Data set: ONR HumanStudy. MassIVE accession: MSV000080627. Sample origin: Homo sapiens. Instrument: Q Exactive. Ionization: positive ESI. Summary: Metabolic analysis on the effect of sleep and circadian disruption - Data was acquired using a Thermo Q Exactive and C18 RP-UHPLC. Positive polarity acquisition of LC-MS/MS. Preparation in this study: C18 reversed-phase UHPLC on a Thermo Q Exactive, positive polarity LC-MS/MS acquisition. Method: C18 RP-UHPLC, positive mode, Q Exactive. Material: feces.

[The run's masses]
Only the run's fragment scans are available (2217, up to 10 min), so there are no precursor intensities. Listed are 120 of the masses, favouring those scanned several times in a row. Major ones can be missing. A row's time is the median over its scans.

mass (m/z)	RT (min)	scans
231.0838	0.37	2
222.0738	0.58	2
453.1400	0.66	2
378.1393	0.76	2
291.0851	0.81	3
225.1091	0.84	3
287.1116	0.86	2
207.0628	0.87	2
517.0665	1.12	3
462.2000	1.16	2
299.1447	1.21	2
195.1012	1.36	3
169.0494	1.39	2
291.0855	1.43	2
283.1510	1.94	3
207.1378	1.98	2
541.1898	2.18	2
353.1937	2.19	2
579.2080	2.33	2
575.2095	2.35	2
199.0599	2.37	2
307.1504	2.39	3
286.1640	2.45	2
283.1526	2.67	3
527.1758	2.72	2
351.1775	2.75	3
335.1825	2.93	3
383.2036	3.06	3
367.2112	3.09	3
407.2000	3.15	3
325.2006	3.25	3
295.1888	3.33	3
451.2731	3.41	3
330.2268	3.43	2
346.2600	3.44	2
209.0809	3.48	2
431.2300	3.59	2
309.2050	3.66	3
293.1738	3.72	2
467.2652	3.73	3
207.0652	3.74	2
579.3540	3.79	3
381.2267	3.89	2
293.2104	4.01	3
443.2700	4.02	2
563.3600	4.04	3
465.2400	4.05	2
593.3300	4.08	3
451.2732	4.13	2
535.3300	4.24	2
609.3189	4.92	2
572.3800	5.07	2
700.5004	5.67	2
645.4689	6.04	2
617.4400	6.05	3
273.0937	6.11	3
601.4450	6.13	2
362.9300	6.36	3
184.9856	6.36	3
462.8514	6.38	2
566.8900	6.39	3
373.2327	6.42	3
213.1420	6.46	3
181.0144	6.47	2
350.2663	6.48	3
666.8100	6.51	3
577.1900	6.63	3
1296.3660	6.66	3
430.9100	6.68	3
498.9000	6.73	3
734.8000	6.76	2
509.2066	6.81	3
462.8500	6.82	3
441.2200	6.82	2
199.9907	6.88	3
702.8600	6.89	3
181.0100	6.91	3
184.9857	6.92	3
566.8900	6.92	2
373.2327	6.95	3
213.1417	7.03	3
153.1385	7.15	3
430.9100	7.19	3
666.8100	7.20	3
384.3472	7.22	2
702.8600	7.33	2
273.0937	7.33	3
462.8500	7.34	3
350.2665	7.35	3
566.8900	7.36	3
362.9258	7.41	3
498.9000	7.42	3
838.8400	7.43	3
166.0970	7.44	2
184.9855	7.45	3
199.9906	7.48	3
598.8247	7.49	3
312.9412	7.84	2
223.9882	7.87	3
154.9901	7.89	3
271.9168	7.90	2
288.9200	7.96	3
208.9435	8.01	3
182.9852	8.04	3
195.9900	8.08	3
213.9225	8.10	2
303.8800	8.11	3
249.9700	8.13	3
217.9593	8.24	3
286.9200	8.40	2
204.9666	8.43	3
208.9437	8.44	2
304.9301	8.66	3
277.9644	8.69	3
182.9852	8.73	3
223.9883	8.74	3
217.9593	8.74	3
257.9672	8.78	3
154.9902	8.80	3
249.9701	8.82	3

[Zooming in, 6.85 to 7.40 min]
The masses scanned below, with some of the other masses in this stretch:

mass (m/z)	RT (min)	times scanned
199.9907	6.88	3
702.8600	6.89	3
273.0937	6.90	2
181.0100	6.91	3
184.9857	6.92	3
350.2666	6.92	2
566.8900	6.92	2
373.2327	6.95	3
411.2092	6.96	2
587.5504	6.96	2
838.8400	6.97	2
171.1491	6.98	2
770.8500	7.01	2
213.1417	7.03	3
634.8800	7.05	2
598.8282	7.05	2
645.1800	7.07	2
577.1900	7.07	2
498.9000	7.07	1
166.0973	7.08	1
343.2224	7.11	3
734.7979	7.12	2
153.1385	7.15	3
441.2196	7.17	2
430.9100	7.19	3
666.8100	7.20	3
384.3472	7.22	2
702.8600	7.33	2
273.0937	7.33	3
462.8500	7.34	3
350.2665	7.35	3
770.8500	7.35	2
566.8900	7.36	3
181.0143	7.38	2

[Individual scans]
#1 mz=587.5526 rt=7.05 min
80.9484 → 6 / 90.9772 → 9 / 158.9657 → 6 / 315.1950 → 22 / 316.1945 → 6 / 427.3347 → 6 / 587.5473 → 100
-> Reads as inorganic or metal-containing ion.

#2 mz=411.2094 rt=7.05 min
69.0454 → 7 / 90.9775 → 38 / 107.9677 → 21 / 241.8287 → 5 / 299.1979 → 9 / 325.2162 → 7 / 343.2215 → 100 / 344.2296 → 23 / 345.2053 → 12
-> Small ions: 69.0454 C3H5N2+. Ranked ion formulas (unconfirmed): C19H28N6NaO3+ 0.34. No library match.

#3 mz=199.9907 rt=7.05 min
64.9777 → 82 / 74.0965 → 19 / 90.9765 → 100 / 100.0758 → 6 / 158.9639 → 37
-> Reads as inorganic or metal-containing ion.

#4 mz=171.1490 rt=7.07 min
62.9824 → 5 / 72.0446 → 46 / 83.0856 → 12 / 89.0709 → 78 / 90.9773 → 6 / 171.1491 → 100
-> Likely 3-Cyclohexyl-1,1-dimethylurea, CN(C)C(=O)NC1CCCCC1 (C9H18N2O, [M+H]+).
Assigned peaks: 72.0446 C3H6NO+ loss of C6H13N; 83.0856 C6H11+ (*C1CCCCC1); 89.0709 C3H9N2O+ loss of C6H10; 171.1491 C9H19N2O+ (precursor)
Possible structures for C9H18N2O [M+H]+ (probability): 3-Cyclohexyl-1,1-dimethylurea, CN(C)C(=O)NC1CCCCC1 0.72; none of these 0.28

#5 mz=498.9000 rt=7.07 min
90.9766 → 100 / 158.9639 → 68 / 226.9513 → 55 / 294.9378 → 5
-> Reads as salt cluster ion.

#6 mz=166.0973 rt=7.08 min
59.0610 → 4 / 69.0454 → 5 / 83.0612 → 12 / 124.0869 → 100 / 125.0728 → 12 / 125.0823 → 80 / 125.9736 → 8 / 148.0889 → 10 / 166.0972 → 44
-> C8H12N3O+; most likely C8H11N3O as [M+H]+. No structure assigned.
Assigned peaks: 59.0610 C2H7N2+; 69.0454 C3H5N2+ loss of C5H7NO; 83.0612 C4H7N2+ loss of C4H5NO; 124.0869 C6H10N3+ loss of C2H2O; 166.0972 C8H12N3O+ (precursor)
Possible structures for C8H11N3O [M+H]+ (probability): N-(2,5-dimethylpyrimidin-4-yl)acetamide, CC(=O)Nc1nc(C)ncc1C (in silico) 0.09; CC(=O)Nc1cnc(C)nc1C (in silico) 0.04; CC(=O)Nc1nc(C)cnc1C (in silico) 0.04; none of these 0.83

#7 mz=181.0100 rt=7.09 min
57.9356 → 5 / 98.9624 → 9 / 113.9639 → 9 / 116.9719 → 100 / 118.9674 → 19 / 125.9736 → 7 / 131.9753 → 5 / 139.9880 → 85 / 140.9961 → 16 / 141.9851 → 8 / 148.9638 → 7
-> Reads as inorganic or metal-containing ion.

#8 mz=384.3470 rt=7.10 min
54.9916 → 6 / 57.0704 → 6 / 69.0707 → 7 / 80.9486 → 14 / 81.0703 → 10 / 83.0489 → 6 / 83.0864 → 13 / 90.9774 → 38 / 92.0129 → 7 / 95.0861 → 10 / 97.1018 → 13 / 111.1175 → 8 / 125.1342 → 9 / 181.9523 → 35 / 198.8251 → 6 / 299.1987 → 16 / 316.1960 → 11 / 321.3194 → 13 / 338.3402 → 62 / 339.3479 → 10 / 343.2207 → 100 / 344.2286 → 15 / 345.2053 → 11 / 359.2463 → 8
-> Best ion formula, uncertain: C23H46NO3+. Some main peaks are unassigned, so the spectrum may be mixed.

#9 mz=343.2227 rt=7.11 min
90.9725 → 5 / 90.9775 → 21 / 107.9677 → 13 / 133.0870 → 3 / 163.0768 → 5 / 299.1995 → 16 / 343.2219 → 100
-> Best ion formula, uncertain: C20H32NaO3+. A better scan would help confirm this.

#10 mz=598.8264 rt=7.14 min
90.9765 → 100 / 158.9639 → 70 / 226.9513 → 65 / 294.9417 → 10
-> Reads as inorganic or metal-containing ion.

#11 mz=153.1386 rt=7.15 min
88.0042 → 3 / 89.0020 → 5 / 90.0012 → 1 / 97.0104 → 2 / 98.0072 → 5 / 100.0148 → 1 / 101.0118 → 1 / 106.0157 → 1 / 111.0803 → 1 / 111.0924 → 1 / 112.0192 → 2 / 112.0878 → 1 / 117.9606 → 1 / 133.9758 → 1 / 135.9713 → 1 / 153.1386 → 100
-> Composition C9H17N2+; not identified further. This ion alone may not settle the call.

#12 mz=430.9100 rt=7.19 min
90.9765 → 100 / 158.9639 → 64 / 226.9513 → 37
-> Reads as salt cluster ion.

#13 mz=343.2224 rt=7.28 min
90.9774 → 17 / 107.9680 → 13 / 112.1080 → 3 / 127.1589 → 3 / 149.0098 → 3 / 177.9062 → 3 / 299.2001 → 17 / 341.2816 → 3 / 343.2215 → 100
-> Best ion formula, uncertain: C20H32NaO3+. A better scan would help confirm this.

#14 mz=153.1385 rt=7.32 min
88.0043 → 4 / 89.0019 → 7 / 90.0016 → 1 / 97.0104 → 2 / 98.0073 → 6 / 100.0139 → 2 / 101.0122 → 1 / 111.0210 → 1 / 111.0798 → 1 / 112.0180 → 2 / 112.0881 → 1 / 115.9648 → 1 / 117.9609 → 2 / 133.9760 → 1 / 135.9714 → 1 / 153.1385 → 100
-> Best ion formula, uncertain: C9H17N2+. This ion alone may not settle the call.

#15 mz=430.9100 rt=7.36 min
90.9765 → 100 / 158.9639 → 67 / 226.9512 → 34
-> Reads as salt cluster ion.

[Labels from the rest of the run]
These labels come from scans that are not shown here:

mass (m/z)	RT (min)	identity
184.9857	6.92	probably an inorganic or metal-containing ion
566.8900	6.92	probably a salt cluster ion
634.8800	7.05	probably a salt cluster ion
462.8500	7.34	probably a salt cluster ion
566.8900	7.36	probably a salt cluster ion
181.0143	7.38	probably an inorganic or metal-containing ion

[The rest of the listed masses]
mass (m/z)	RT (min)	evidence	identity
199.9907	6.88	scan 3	probably an inorganic or metal-containing ion
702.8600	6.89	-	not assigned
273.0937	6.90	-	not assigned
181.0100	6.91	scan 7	probably an inorganic or metal-containing ion
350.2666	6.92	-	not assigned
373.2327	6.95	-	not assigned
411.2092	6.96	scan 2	not assigned
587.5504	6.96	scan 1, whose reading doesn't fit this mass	not assigned
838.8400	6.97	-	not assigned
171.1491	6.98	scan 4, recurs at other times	likely 3-Cyclohexyl-1,1-dimethylurea, C9H18N2O [M+H]+ (perhaps background, or a peak's tail)
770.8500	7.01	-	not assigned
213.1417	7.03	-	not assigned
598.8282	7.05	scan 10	probably an inorganic or metal-containing ion
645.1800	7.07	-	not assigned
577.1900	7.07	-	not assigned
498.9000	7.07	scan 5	probably a salt cluster ion
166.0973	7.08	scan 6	probably C8H11N3O [M+H]+
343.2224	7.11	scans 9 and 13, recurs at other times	tentatively C20H32NaO3+ (perhaps background, or a peak's tail)
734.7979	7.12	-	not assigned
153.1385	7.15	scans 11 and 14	probably C9H17N2+
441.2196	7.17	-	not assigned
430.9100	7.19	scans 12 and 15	probably a salt cluster ion
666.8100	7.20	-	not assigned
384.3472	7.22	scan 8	tentatively C23H46NO3+ (the spectrum may be mixed)
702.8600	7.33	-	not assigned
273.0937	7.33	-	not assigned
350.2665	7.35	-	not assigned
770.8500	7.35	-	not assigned